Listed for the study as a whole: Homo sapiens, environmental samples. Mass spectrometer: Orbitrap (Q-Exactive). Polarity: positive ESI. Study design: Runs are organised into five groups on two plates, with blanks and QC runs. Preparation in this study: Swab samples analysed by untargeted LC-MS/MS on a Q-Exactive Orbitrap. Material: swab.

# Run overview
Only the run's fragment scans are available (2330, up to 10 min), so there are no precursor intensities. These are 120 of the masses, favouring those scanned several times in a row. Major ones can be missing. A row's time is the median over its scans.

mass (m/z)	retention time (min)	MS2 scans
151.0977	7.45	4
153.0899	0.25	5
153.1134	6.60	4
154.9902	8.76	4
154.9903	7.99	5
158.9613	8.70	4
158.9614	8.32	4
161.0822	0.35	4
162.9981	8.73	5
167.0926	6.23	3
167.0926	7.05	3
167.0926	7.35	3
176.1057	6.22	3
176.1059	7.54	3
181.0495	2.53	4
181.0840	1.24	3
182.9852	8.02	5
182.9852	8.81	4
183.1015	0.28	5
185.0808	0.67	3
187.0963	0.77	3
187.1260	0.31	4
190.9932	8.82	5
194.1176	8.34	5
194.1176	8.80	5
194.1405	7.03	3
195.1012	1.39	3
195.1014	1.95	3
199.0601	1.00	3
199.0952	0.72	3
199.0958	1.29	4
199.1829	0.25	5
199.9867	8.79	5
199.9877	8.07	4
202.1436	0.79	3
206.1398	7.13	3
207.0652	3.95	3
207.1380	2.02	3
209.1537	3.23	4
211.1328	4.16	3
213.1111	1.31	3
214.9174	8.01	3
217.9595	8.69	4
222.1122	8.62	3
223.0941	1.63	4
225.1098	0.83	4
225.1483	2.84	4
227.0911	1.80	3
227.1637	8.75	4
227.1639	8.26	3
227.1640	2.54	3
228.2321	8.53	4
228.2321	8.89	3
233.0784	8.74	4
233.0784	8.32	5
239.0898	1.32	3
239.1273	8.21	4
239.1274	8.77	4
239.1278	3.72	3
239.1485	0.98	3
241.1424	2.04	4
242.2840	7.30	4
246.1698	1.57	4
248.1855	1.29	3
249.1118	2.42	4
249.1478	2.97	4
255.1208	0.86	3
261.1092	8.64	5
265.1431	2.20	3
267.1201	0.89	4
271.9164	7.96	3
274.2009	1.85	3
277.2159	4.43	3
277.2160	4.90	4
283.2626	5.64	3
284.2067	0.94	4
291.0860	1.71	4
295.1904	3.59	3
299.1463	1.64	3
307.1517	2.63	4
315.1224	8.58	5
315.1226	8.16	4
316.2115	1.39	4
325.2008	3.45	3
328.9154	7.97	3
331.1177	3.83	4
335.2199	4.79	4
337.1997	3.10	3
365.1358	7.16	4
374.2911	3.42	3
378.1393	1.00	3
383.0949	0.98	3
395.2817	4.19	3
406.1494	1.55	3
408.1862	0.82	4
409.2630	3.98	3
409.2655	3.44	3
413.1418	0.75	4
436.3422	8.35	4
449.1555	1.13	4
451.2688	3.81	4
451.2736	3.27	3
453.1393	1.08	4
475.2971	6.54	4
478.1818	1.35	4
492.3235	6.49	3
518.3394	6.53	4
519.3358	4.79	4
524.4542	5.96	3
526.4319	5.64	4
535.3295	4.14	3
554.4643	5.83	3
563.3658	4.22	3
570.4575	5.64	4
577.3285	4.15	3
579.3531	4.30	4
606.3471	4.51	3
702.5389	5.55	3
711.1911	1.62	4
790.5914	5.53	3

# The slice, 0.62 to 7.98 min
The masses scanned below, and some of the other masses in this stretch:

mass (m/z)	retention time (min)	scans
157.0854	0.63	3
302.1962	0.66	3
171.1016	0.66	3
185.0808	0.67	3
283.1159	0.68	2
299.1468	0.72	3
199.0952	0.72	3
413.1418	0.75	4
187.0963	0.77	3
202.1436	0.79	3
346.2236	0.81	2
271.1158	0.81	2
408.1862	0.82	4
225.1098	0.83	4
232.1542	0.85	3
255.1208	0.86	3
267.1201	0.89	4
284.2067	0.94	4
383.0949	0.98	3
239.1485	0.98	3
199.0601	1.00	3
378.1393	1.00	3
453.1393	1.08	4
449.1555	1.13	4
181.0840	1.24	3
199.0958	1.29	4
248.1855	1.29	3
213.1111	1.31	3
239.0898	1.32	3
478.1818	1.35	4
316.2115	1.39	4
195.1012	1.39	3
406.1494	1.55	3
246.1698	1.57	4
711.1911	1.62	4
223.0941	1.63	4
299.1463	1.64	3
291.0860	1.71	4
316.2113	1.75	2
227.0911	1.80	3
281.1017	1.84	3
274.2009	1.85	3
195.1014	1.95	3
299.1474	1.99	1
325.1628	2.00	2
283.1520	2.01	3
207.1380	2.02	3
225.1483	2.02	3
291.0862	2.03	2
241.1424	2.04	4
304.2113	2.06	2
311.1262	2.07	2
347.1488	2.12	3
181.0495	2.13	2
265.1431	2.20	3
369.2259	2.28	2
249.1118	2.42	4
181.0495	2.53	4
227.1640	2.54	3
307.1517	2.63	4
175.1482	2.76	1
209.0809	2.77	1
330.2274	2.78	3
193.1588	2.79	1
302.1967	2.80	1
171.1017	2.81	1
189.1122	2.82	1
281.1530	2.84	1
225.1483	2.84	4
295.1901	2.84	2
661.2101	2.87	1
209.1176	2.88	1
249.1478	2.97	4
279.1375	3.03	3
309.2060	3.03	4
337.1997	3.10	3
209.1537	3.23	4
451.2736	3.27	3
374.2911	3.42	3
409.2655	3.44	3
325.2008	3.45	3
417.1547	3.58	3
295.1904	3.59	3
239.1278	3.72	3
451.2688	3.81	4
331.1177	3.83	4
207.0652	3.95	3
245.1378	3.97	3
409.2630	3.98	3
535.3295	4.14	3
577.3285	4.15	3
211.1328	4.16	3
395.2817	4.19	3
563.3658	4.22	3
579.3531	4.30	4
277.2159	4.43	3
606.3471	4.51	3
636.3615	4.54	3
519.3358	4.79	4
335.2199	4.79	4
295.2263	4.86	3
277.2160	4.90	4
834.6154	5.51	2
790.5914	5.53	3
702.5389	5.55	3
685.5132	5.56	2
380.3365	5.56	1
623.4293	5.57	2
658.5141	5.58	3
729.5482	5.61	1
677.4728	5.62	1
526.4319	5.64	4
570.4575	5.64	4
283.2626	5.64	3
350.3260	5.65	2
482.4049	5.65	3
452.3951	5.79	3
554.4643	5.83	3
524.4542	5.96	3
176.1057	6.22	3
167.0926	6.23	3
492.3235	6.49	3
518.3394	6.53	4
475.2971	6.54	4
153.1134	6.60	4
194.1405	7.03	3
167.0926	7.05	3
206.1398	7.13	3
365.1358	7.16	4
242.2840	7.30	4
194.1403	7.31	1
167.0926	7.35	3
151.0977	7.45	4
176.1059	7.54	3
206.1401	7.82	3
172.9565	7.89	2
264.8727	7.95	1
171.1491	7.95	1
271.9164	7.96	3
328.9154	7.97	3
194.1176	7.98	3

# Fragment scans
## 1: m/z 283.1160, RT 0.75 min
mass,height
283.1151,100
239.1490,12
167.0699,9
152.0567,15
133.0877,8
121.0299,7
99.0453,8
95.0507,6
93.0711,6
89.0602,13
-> Small ions: 89.0602 C4H9O2+. Possible markers: 89.0602 (polyethylene glycol unit).

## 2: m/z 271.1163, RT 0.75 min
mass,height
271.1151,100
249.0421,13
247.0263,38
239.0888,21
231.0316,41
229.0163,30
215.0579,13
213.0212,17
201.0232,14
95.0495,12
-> Small ions: 95.0495 C6H7O+.

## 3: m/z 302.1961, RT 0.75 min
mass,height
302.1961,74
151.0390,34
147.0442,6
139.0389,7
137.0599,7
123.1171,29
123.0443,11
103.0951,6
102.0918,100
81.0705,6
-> [M+H]+ of C15H27NO5, probably CC1(C)CC(OC(=O)CCC(=O)O)CC(C)(C)N1CCO. Estimated probability 0.71.
Assigned peaks: 81.0705 C6H9+; 102.0918 C5H12NO+; 123.0443 C7H7O2+; 123.1171 C9H15+; 137.0599 C8H9O2+; 139.0389 C7H7O3+; 147.0442 C9H7O2+; 151.0390 C8H7O3+; 302.1961 C15H28NO5+ (precursor)
Candidates for C15H27NO5 [M+H]+, with the chance of each: CC1(C)CC(OC(=O)CCC(=O)O)CC(C)(C)N1CCO: 71%; other: 29%

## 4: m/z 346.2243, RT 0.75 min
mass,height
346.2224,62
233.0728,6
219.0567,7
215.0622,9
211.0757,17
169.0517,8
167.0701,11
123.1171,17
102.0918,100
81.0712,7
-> C17H32NO6+; most likely C17H31NO6 as [M+H]+. No structure assigned. This scan alone may not settle the call. Estimated probability 0.90.
Assigned peaks: 102.0918 C5H12NO+; 123.1171 C9H15+; 167.0701 C9H11O3+; 346.2224 C17H32NO6+ (precursor)
Candidates for C17H31NO6 [M+H]+, with the chance of each: CC1(C)CC(O)CC(C)(C)N1CCOC(=O)CCC(=O)OCCO (in silico): 13%; COC(=O)CC(OCCN1C(C)(C)CC(O)CC1(C)C)C(=O)OC: 4%; other: 83%

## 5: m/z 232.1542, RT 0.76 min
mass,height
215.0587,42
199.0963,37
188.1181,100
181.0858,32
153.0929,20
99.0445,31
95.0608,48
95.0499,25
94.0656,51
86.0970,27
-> Best ion formula, uncertain: C11H22NO4+. Much of the strong signal is not assigned to this ion.

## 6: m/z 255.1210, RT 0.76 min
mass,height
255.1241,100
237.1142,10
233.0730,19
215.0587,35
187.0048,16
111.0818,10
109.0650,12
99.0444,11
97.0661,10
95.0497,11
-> Small ions: 109.0650 C7H9O+, 99.0444 C5H7O2+.

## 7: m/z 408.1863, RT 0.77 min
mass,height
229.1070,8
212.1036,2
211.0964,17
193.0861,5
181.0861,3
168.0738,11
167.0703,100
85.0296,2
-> Tentatively COc1cc(CC(O)CO)cc(OC)c1OC1OC(CO)C(O)C(O)C1O or a related isomer (C17H26O10, [M+NH4]+). Estimated probability 0.53.
Assigned peaks: 167.0703 C9H11O3+; 193.0861 C11H13O3+; 211.0964 C11H15O4+; 229.1070 C11H17O5+

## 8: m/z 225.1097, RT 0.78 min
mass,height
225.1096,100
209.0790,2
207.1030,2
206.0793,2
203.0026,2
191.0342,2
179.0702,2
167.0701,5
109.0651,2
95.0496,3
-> C10H18NaO4+; most likely C10H18O4 as [M+Na]+. No structure assigned.

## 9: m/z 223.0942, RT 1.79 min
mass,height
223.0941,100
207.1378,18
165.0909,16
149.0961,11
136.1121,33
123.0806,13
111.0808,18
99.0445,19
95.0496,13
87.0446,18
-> C10H16NaO4+; most likely C10H16O4 as [M+Na]+. No structure assigned. Estimated probability 0.84.
Assigned peaks: 87.0446 C4H7O2+; 95.0496 C6H7O+; 99.0445 C5H7O2+; 111.0808 C7H11O+; 165.0909 C10H13O2+; 223.0941 C10H16NaO4+ (precursor)

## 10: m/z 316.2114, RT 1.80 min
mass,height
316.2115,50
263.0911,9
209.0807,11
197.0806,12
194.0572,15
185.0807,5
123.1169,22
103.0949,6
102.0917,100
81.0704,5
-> C16H30NO5+; most likely C16H29NO5 as [M+H]+. No structure assigned. Estimated probability 0.81.
Assigned peaks: 81.0704 C6H9+; 102.0917 C5H12NO+; 123.1169 C9H15+; 185.0807 C9H13O4+; 316.2115 C16H30NO5+ (precursor)
Candidates for C16H29NO5 [M+H]+, with the chance of each: COC(=O)CCC(=O)OCCN1C(C)(C)CC(O)CC1(C)C: 13%; other: 87%

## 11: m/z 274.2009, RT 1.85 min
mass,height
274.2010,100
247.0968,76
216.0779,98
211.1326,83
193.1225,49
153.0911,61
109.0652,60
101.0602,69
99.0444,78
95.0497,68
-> Best ion formula, uncertain: C14H28NO4+. This scan alone may not settle the call.

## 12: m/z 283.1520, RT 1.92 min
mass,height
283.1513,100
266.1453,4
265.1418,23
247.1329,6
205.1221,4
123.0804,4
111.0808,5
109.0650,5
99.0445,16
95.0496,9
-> Formula candidates: C13H24NaO5+, score 0.34. Neutral losses: H2O to 265.1418. Small ions: 111.0808 C7H11O+, 99.0445 C5H7O2+.

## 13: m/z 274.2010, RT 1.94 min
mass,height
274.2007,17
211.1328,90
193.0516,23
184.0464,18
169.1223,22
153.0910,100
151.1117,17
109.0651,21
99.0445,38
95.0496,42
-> C14H28NO4+; most likely C14H24O4 as [M+NH4]+. No structure assigned.

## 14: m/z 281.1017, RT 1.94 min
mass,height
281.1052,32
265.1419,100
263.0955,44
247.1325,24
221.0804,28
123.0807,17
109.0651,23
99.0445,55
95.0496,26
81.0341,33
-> Best ion formula, uncertain: C14H17O6+. Estimated probability 0.59.
Assigned peaks: 81.0341 C5H5O+; 95.0496 C6H7O+; 99.0445 C5H7O2+; 109.0651 C7H9O+; 221.0804 C12H13O4+ (C2H4O2 lost); 281.1052 C14H17O6+ (precursor)

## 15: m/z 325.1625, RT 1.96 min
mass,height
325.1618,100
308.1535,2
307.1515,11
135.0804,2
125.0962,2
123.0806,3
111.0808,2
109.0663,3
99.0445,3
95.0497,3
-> C15H26NaO6+; most likely C15H26O6 as [M+Na]+. No structure assigned. Estimated probability 0.76.
Assigned peaks: 95.0497 C6H7O+; 99.0445 C5H7O2+; 111.0808 C7H11O+; 307.1515 C15H24NaO5+ (H2O lost); 325.1618 C15H26NaO6+ (precursor)

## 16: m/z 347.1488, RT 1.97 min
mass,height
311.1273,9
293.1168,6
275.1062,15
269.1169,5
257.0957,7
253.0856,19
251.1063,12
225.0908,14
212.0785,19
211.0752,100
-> Tentatively Oc1ccc2cc1-c1cc(ccc1O)CC(O)C(O)CC(O)C(O)C2 or a related isomer (C19H22O6, [M+H]+). Estimated probability 0.51.
Assigned peaks: 211.0752 C14H11O2+; 225.0908 C15H13O2+; 251.1063 C17H15O2+; 253.0856 C16H13O3+; 257.0957 C19H13O+; 269.1169 C17H17O3+ (C2H6O3 lost); 275.1062 C19H15O2+; 293.1168 C19H17O3+ (3 H2O lost); 311.1273 C19H19O4+ (2 H2O lost)
Candidates for C19H22O6 [M+H]+, with the chance of each: Oc1ccc2cc1-c1cc(ccc1O)CC(O)C(O)CC(O)C(O)C2: 35%; Oc1ccc2cc1-c1cc(ccc1O)CC(O)C(O)C(O)CC(O)C2: 11%; other: 54%

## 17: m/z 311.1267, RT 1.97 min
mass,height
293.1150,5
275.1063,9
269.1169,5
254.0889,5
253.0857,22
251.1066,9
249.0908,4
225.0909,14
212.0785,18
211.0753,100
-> Best ion formula, uncertain: C19H19O4+. The call may need more than this one scan. Estimated probability 0.66.
Assigned peaks: 211.0753 C14H11O2+; 225.0909 C15H13O2+ (C4H6O2 lost); 249.0908 C17H13O2+ (C2H6O2 lost); 251.1066 C17H15O2+ (C2H4O2 lost); 253.0857 C16H13O3+ (C3H6O lost); 269.1169 C17H17O3+ (C2H2O lost); 275.1063 C19H15O2+ (2 H2O lost)

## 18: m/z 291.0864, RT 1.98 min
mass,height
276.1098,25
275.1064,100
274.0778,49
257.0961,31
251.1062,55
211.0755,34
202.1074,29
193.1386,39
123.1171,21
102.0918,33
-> Composition C15H15O6+; not identified further. This scan alone may not settle the call. Much of the strong signal is not assigned to this ion.

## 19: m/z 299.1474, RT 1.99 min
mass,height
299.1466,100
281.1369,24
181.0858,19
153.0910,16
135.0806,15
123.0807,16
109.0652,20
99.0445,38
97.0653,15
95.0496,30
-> Neutral losses: H2O to 281.1369. Small ions: 109.0652 C7H9O+, 99.0445 C5H7O2+, 97.0653 C6H9O+, 95.0496 C6H7O+.

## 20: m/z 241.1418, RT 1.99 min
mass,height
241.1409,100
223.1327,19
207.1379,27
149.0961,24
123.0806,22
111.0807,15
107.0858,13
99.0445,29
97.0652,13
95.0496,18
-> Neutral losses: H2O to 223.1327. Small ions: 111.0807 C7H11O+, 107.0858 C8H11+.

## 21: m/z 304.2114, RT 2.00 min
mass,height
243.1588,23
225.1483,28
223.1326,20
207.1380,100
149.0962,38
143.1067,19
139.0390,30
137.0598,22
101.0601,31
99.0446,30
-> C15H30NO5+; most likely C15H26O5 as [M+NH4]+. No structure assigned. This scan alone may not settle the call. Estimated probability 0.76.
Assigned peaks: 99.0446 C5H7O2+; 101.0601 C5H9O2+; 137.0598 C8H9O2+; 139.0390 C7H7O3+; 143.1067 C8H15O2+; 207.1380 C13H19O2+; 223.1326 C13H19O3+; 225.1483 C13H21O3+; 243.1588 C13H23O4+ (C2H7NO lost)

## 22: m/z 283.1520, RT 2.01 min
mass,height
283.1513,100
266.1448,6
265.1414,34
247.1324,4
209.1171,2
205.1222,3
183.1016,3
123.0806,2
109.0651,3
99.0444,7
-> Formula candidates: C13H24NaO5+, score 0.47. Neutral losses: H2O to 265.1414, 2 H2O to 247.1324. Small ions: 99.0444 C5H7O2+.

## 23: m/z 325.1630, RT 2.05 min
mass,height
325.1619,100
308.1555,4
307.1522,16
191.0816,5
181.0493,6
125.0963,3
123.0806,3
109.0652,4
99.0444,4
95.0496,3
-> C15H26NaO6+; most likely C15H26O6 as [M+Na]+. No structure assigned. This scan alone may not settle the call. Estimated probability 0.75.
Assigned peaks: 95.0496 C6H7O+; 99.0444 C5H7O2+; 109.0652 C7H9O+; 307.1522 C15H24NaO5+ (H2O lost); 325.1619 C15H26NaO6+ (precursor)

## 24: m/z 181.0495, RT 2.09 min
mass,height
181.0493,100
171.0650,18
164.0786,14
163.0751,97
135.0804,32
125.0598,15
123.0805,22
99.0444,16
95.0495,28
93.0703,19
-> Composition C9H9O4+; not identified further.

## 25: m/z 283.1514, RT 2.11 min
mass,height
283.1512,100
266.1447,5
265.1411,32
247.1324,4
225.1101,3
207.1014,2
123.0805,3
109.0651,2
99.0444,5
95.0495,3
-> C13H24NaO5+; most likely C13H24O5 as [M+Na]+. No structure assigned. Estimated probability 0.74.
Assigned peaks: 95.0495 C6H7O+; 99.0444 C5H7O2+; 109.0651 C7H9O+; 225.1101 C10H18NaO4+ (C3H6O lost); 265.1411 C13H22NaO4+ (H2O lost); 283.1512 C13H24NaO5+ (precursor)

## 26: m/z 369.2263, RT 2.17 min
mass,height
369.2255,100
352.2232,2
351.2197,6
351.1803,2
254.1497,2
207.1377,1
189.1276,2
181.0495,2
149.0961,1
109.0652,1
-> Best ion formula, uncertain: C18H34NaO6+. This scan alone may not settle the call.

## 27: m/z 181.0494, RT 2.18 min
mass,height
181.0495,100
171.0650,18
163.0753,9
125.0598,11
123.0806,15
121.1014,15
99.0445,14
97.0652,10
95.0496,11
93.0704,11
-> Composition C9H9O4+; not identified further.

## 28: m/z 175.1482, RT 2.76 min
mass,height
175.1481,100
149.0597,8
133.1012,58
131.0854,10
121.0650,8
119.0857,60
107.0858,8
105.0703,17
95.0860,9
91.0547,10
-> Composition C13H19+; not identified further. Estimated probability 1.00.
Assigned peaks: 91.0547 C7H7+ (C6H12 lost); 95.0860 C7H11+ (C6H8 lost); 105.0703 C8H9+ (C5H10 lost); 107.0858 C8H11+ (C5H8 lost); 119.0857 C9H11+ (C4H8 lost); 131.0854 C10H11+ (C3H8 lost); 175.1481 C13H19+ (precursor)

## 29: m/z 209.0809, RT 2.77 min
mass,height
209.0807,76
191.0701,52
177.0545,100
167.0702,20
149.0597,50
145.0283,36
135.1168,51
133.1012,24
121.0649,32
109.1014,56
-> Composition C11H13O4+; not identified further. Estimated probability 1.00.
Assigned peaks: 109.1014 C8H13+ (C3O4 lost); 121.0649 C8H9O+ (C3H4O3 lost); 145.0283 C9H5O2+; 149.0597 C9H9O2+ (C2H4O2 lost); 167.0702 C9H11O3+ (C2H2O lost); 177.0545 C10H9O3+ (CH4O lost); 191.0701 C11H11O3+ (H2O lost); 209.0807 C11H13O4+ (precursor)

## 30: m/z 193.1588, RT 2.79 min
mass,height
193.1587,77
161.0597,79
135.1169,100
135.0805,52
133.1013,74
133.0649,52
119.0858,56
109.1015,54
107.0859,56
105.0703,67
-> C13H21O+; most likely C13H20O as [M+H]+. No structure assigned. Estimated probability 0.93.
Assigned peaks: 105.0703 C8H9+ (C5H12O lost); 107.0859 C8H11+ (C5H10O lost); 109.1015 C8H13+ (C5H8O lost); 119.0858 C9H11+ (C4H10O lost); 135.1169 C10H15+ (C3H6O lost); 193.1587 C13H21O+ (precursor)

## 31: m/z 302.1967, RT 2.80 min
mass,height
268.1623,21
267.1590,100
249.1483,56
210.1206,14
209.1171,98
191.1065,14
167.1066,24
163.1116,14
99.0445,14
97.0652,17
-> C15H28NO5+; most likely C15H24O5 as [M+NH4]+. No structure assigned. Estimated probability 0.98.
Assigned peaks: 97.0652 C6H9O+; 99.0445 C5H7O2+; 163.1116 C11H15O+; 167.1066 C10H15O2+; 191.1065 C12H15O2+; 209.1171 C12H17O3+; 249.1483 C15H21O3+ (2 H2O + NH3 lost); 267.1590 C15H23O4+ (H2O + NH3 lost)

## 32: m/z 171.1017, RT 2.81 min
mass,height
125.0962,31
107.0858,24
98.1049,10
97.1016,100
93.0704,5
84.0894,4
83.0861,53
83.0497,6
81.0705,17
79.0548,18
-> Composition C9H15O3+; not identified further. Estimated probability 1.00.
Assigned peaks: 79.0548 C6H7+ (C3H8O3 lost); 81.0705 C6H9+ (C3H6O3 lost); 83.0497 C5H7O+ (C4H8O2 lost); 83.0861 C6H11+ (C3H4O3 lost); 93.0704 C7H9+ (C2H6O3 lost); 97.1016 C7H13+ (C2H2O3 lost); 107.0858 C8H11+ (CH2O2 + H2O lost)

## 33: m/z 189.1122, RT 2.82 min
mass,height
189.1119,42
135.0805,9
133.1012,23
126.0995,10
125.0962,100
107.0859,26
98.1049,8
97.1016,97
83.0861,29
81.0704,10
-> C9H17O4+; most likely C9H16O4 as [M+H]+. No structure assigned. Estimated probability 0.94.
Assigned peaks: 81.0704 C6H9+; 83.0861 C6H11+; 97.1016 C7H13+ (C2H4O4 lost); 107.0859 C8H11+; 189.1119 C9H17O4+ (precursor)
Candidates for C9H16O4 [M+H]+, with the chance of each: Azelaic acid, O=C(O)CCCCCCCC(=O)O: 49%; 3-ethylheptanedioic acid, CCC(CCCC(=O)O)CC(=O)O: 3%; 3,4-dimethylheptanedioic acid, CC(CCC(=O)O)C(C)CC(=O)O: 3%; other: 45%

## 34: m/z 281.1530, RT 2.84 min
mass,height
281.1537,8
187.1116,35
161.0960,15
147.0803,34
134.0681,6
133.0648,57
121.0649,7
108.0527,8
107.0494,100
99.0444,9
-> Composition C19H21O2+; not identified further. Estimated probability 0.98.
Assigned peaks: 99.0444 C5H7O2+; 107.0494 C7H7O+; 121.0649 C8H9O+; 133.0648 C9H9O+; 147.0803 C10H11O+; 161.0960 C11H13O+; 187.1116 C13H15O+ (C6H6O lost); 281.1537 C19H21O2+ (precursor)

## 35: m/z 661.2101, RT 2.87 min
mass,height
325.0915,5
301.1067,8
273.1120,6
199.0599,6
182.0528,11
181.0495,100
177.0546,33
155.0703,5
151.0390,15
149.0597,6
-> Composition C32H37O15+; not identified further. Estimated probability 0.98.
Assigned peaks: 149.0597 C9H9O2+; 151.0390 C8H7O3+; 155.0703 C8H11O3+; 177.0546 C10H9O3+; 181.0495 C9H9O4+; 199.0599 C9H11O5+; 273.1120 C16H17O4+; 301.1067 C17H17O5+; 325.0915 C15H17O8+

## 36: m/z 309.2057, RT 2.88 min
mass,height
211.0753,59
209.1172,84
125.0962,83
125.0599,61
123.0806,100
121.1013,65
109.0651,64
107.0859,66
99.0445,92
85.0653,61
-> Composition C18H29O4+; not identified further. Estimated probability 0.99.
Assigned peaks: 85.0653 C5H9O+; 99.0445 C5H7O2+; 107.0859 C8H11+; 109.0651 C7H9O+; 125.0599 C7H9O2+; 209.1172 C12H17O3+

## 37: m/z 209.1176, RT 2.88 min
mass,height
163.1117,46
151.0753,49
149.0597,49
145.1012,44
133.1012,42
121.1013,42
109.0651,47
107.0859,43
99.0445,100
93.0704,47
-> Composition C12H17O3+; not identified further. Estimated probability 1.00.
Assigned peaks: 93.0704 C7H9+; 99.0445 C5H7O2+; 107.0859 C8H11+; 109.0651 C7H9O+; 145.1012 C11H13+ (CH2O2 + H2O lost); 149.0597 C9H9O2+ (C3H8O lost); 151.0753 C9H11O2+ (C3H6O lost); 163.1117 C11H15O+ (CH2O2 lost)

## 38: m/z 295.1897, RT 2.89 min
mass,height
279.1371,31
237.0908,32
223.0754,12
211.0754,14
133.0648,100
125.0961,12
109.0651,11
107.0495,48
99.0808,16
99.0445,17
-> C17H27O4+; most likely C17H26O4 as [M+H]+. No structure assigned. Estimated probability 0.93.
Assigned peaks: 99.0445 C5H7O2+; 99.0808 C6H11O+; 107.0495 C7H7O+; 109.0651 C7H9O+; 133.0648 C9H9O+

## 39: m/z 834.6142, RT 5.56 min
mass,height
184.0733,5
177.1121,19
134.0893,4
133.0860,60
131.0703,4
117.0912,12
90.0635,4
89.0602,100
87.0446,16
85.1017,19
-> Tentatively CCCCCCCCCCCCCOCCOCCOCCOCCOCCOCCOCCOCCOCCOCCOCCOCCOCCOCCO or a related isomer (C41H84O15, [M+NH4]+). Estimated probability 0.51.
Assigned peaks: 85.1017 C6H13+; 87.0446 C4H7O2+; 89.0602 C4H9O2+; 117.0912 C6H13O2+; 131.0703 C6H11O3+; 177.1121 C8H17O4+
Candidates for C41H84O15 [M+NH4]+, with the chance of each: CCCCCCCCCCCCCOCCOCCOCCOCCOCCOCCOCCOCCOCCOCCOCCOCCOCCOCCO: 37%; CC(C)CCCCCCCCCCOCCOCCOCCOCCOCCOCCOCCOCCOCCOCCOCCOCCOCCOCCO: 5%; other: 58%

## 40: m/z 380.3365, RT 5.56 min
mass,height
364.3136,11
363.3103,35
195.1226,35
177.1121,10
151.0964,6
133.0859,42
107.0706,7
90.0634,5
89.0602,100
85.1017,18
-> Likely 3,6,9,12-Tetraoxatetracosan-1-ol, CCCCCCCCCCCCOCCOCCOCCOCCO or a close isomer (C20H42O5, [M+NH4]+). Estimated probability 0.82.
Assigned peaks: 85.1017 C6H13+; 107.0706 C4H11O3+; 151.0964 C6H15O4+; 195.1226 C8H19O5+; 363.3103 C20H43O5+ (NH3 lost)

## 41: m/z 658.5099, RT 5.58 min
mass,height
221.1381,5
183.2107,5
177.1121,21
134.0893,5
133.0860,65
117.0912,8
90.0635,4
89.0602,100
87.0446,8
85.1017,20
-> Tentatively C13-Alcohol-10-ethoxylate, CCCCCCCCCCCCCOCCOCCOCCOCCOCCOCCOCCOCCOCCOCCO or a related isomer (C33H68O11, [M+NH4]+). Estimated probability 0.52.
Assigned peaks: 85.1017 C6H13+; 87.0446 C4H7O2+; 89.0602 C4H9O2+; 117.0912 C6H13O2+; 177.1121 C8H17O4+; 183.2107 C13H27+; 221.1381 C10H21O5+
Candidates for C33H68O11 [M+NH4]+, with the chance of each: C13-Alcohol-10-ethoxylate, CCCCCCCCCCCCCOCCOCCOCCOCCOCCOCCOCCOCCOCCOCCO: 41%; CC(C)CCCCCCCCCCOCCOCCOCCOCCOCCOCCOCCOCCOCCOCCO: 5%; other: 54%

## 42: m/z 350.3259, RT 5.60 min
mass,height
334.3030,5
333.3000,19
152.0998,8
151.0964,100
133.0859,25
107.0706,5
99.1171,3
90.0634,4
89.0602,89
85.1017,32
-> Tentatively 2-[2-(2-tridecoxyethoxy)ethoxy]ethanol, CCCCCCCCCCCCCOCCOCCOCCO or a related isomer (C19H40O4, [M+NH4]+). Estimated probability 0.56.
Assigned peaks: 85.1017 C6H13+; 107.0706 C4H11O3+; 151.0964 C6H15O4+; 333.3000 C19H41O4+ (NH3 lost)

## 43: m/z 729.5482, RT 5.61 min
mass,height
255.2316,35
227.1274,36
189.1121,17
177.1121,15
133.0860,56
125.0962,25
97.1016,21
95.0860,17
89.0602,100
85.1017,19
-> Best ion formula, uncertain: C36H77N2O12+. Another ion of the same compound would help confirm this. Estimated probability 0.54.
Assigned peaks: 85.1017 C6H13+; 89.0602 C4H9O2+; 95.0860 C7H11+; 97.1016 C7H13+; 177.1121 C8H17O4+; 189.1121 C9H17O4+; 227.1274 C12H19O4+; 255.2316 C16H31O2+

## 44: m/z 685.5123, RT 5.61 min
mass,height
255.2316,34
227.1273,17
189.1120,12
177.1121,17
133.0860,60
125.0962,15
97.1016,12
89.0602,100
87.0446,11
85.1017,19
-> Small ions: 97.1016 C7H13+, 89.0602 C4H9O2+, 87.0446 C4H7O2+, 85.1017 C6H13+. Possible markers: 89.0602 (polyethylene glycol unit).

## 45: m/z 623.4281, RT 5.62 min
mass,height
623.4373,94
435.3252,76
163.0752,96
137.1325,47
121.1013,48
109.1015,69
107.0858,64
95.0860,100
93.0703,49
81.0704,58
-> Formula candidates: C39H59O6+, score 0.69; C37H60NaO6+, score 0.12. If right, neutral C39H58O6, [M+H]+. Under C39H59O6+: assigned product ions: 435.3252 C30H43O2+, 163.0752 C10H11O2+, 137.1325 C10H17+, 109.1015 C8H13+, 107.0858 C8H11+, 95.0860 C7H11+, 93.0703 C7H9+, 81.0704 C6H9+.

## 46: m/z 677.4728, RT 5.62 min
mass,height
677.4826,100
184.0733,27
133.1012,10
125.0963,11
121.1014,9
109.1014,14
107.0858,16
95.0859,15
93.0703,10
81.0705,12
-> Small ions: 109.1014 C8H13+, 107.0858 C8H11+, 95.0859 C7H11+, 93.0703 C7H9+, 81.0705 C6H9+.

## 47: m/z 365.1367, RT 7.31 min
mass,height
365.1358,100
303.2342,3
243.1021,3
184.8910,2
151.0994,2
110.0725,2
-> Best ion formula, uncertain: C20H22NaO5+. This scan alone may not settle the call.

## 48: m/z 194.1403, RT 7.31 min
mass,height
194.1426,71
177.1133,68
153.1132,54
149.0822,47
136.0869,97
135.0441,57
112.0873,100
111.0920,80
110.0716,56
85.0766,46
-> Formula candidates: C9H16N5+, score 0.90. If right, neutral C9H15N5, [M+H]+. Under C9H16N5+: assigned ions: 153.1132 C7H13N4+, 149.0822 C7H9N4+, 136.0869 C7H10N3+, 112.0873 C5H10N3+, 111.0920 C6H11N2+, 110.0716 C5H8N3+, 85.0766 C4H9N2+. Neutral losses: NH3 to 177.1133, C2H7N to 149.0822.

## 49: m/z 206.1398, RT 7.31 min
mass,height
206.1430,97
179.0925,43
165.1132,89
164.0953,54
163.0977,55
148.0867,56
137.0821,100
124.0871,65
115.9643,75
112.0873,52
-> Small ions: 148.0867 C8H10N3+.

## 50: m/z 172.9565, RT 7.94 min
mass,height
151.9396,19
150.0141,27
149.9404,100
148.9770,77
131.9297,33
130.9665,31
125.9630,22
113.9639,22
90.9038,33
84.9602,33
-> Likely inorganic or metal-containing ion. Estimated probability 0.80.

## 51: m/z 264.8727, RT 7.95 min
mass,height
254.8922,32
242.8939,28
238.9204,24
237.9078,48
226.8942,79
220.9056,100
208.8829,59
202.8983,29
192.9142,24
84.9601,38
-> Likely inorganic or metal-containing ion. Estimated probability 0.80.

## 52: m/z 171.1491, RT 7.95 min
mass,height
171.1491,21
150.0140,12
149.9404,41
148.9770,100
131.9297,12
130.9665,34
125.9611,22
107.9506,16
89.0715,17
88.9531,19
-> Best ion formula, uncertain: C9H19N2O+. The call may need more than this one scan. Much of the strong signal is not assigned to this ion.

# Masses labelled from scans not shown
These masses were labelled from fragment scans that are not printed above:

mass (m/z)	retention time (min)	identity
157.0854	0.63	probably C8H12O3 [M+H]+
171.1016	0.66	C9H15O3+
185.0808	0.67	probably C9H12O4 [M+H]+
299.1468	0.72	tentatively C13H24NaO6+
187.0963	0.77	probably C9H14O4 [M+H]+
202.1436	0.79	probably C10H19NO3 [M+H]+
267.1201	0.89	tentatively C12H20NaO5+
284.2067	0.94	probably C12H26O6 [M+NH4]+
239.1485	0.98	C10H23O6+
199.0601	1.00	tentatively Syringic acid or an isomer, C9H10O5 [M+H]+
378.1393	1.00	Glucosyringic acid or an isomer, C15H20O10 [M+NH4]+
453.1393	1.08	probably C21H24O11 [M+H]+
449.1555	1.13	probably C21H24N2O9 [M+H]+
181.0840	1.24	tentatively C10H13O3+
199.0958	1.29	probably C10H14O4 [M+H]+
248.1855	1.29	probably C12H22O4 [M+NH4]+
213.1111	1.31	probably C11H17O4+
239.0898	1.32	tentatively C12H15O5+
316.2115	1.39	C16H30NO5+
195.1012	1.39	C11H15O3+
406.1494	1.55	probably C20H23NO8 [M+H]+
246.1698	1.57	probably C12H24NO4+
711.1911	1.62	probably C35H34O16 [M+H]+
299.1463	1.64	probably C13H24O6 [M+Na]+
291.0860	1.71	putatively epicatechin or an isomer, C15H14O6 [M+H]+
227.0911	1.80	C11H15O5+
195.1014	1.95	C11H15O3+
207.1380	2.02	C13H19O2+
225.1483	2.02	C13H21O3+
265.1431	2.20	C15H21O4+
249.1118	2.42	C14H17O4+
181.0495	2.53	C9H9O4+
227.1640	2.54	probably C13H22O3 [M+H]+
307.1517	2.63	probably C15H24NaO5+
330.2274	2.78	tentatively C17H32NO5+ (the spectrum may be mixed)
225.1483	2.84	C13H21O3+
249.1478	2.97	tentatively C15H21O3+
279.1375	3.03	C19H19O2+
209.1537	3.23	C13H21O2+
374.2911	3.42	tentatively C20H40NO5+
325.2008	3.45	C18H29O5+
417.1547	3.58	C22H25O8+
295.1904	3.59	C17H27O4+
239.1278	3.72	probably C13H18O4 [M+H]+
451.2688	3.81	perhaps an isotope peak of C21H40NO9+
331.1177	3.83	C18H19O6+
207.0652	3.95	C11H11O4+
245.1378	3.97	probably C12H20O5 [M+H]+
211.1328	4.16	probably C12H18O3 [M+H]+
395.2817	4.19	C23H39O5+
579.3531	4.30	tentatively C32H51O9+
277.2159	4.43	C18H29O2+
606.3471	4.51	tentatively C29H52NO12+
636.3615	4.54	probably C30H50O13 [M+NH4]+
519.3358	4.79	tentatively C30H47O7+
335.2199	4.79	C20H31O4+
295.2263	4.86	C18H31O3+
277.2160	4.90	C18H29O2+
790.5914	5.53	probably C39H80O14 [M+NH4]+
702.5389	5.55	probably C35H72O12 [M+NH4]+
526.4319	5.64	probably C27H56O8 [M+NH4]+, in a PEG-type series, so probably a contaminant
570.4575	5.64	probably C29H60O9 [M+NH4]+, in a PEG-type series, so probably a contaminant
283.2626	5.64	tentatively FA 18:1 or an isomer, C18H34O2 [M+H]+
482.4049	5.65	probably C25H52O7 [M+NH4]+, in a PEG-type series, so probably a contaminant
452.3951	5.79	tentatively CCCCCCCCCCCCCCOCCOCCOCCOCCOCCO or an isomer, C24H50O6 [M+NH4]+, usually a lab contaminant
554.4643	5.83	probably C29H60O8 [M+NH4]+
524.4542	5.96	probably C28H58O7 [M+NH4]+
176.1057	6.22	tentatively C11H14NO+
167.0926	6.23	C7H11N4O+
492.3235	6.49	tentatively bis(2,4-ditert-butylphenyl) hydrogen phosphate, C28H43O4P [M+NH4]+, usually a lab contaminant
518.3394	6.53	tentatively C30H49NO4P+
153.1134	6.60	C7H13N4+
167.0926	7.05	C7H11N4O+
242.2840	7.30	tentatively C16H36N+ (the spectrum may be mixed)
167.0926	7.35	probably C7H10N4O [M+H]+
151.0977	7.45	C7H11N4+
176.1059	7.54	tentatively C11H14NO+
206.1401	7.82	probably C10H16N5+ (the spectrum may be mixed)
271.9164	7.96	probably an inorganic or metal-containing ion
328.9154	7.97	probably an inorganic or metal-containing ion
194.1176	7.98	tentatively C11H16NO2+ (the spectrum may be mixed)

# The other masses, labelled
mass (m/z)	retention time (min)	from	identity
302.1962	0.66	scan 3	likely CC1(C)CC(OC(=O)CCC(=O)O)CC(C)(C)N1CCO, C15H27NO5 [M+H]+, usually a lab contaminant
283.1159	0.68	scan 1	unassigned
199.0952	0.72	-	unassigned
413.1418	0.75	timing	probably [M+Na]+ of the molecule that gives 408.1862 (tentatively COc1cc(CC(O)CO)cc(OC)c1OC1OC(CO)C(O)C(O)C1O or an isomer)
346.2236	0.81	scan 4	probably C17H31NO6 [M+H]+
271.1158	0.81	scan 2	unassigned
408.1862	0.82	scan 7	tentatively COc1cc(CC(O)CO)cc(OC)c1OC1OC(CO)C(O)C(O)C1O or an isomer, C17H26O10 [M+NH4]+
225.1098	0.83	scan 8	probably C10H18O4 [M+Na]+
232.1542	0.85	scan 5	tentatively C11H22NO4+ (the spectrum may be mixed)
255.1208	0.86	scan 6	unassigned
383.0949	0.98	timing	probably [M+Na]+ of the molecule that gives 378.1393 (Glucosyringic acid or an isomer)
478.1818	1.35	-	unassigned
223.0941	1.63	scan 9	probably C10H16O4 [M+Na]+
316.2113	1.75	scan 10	probably C16H29NO5 [M+H]+
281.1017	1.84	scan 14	tentatively C14H17O6+
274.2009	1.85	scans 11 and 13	probably C14H24O4 [M+NH4]+
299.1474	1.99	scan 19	unassigned
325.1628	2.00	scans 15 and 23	probably C15H26O6 [M+Na]+
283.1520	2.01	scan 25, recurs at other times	probably C13H24O5 [M+Na]+ (perhaps background, or a peak's tail)
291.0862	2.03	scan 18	probably C15H15O6+ (the spectrum may be mixed)
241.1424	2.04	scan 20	unassigned
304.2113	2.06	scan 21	probably C15H26O5 [M+NH4]+
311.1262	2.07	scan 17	tentatively C19H19O4+
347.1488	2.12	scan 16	tentatively Oc1ccc2cc1-c1cc(ccc1O)CC(O)C(O)CC(O)C(O)C2 or an isomer, C19H22O6 [M+H]+
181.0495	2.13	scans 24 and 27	probably C9H9O4+
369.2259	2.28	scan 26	tentatively C18H34NaO6+
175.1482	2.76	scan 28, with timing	probably [M+H-H2O]+ of the molecule that gives 193.1588 (C13H20O)
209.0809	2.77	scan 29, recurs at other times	C11H13O4+ (perhaps background, or a peak's tail)
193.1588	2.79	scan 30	probably C13H20O [M+H]+
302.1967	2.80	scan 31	probably C15H24O5 [M+NH4]+
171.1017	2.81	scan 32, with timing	probably [M+H-H2O]+ of the molecule that gives 189.1122 (C9H16O4)
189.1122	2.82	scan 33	probably C9H16O4 [M+H]+
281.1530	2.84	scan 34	C19H21O2+
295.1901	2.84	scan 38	probably C17H26O4 [M+H]+
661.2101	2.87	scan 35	C32H37O15+
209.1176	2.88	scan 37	C12H17O3+
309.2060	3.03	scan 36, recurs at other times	C18H29O4+ (perhaps background, or a peak's tail)
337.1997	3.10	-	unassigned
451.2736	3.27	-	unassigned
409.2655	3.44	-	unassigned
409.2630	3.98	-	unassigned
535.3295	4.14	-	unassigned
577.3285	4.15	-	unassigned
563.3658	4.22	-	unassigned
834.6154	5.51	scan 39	tentatively CCCCCCCCCCCCCOCCOCCOCCOCCOCCOCCOCCOCCOCCOCCOCCOCCOCCOCCO or an isomer, C41H84O15 [M+NH4]+, usually a lab contaminant
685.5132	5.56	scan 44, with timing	probably [M+H]+ of the molecule that gives 702.5389 (C35H72O12)
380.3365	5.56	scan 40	likely 3,6,9,12-Tetraoxatetracosan-1-ol or an isomer, C20H42O5 [M+NH4]+, usually a lab contaminant
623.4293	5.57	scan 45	unassigned
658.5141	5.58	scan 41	tentatively C13-Alcohol-10-ethoxylate or an isomer, C33H68O11 [M+NH4]+, usually a lab contaminant
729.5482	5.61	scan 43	tentatively C36H77N2O12+
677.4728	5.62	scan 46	unassigned
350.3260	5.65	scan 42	tentatively 2-[2-(2-tridecoxyethoxy)ethoxy]ethanol or an isomer, C19H40O4 [M+NH4]+, usually a lab contaminant
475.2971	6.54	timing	probably [M+H]+ of the molecule that gives 492.3235 (C28H43O4P), usually a lab contaminant
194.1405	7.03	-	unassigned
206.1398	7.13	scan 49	unassigned
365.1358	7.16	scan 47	tentatively C20H22NaO5+
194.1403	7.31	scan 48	unassigned
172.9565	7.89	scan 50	probably an inorganic or metal-containing ion
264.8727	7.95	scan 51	probably an inorganic or metal-containing ion
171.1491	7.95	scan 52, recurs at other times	tentatively C9H19N2O+ (the spectrum may be mixed) (perhaps background, or a peak's tail)

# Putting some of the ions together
- At 0.82 min, 2 masses probably come from one molecule, tentatively COc1cc(CC(O)CO)cc(OC)c1OC1OC(CO)C(O)C(O)C1O or an isomer (C17H26O10): 408.1862 [M+NH4]+ and 413.1418 [M+Na]+.
- At 1.00 min, 2 masses probably come from one molecule, Glucosyringic acid or an isomer (C15H20O10): 378.1393 [M+NH4]+ and 383.0949 [M+Na]+.
- At 2.79 min, 2 masses probably come from one molecule, C13H20O: 193.1588 [M+H]+ and 175.1482 [M+H-H2O]+.
- At 2.82 min, 2 masses probably come from one molecule, C9H16O4: 189.1122 [M+H]+ and 171.1017 [M+H-H2O]+.
- At 5.55 min, 2 masses probably come from one molecule, C35H72O12: 702.5389 [M+NH4]+ and 685.5132 [M+H]+.
- At 6.49 min, 2 masses probably come from one molecule, tentatively bis(2,4-ditert-butylphenyl) hydrogen phosphate (C28H43O4P), usually a lab contaminant: 492.3235 [M+NH4]+ and 475.2971 [M+H]+.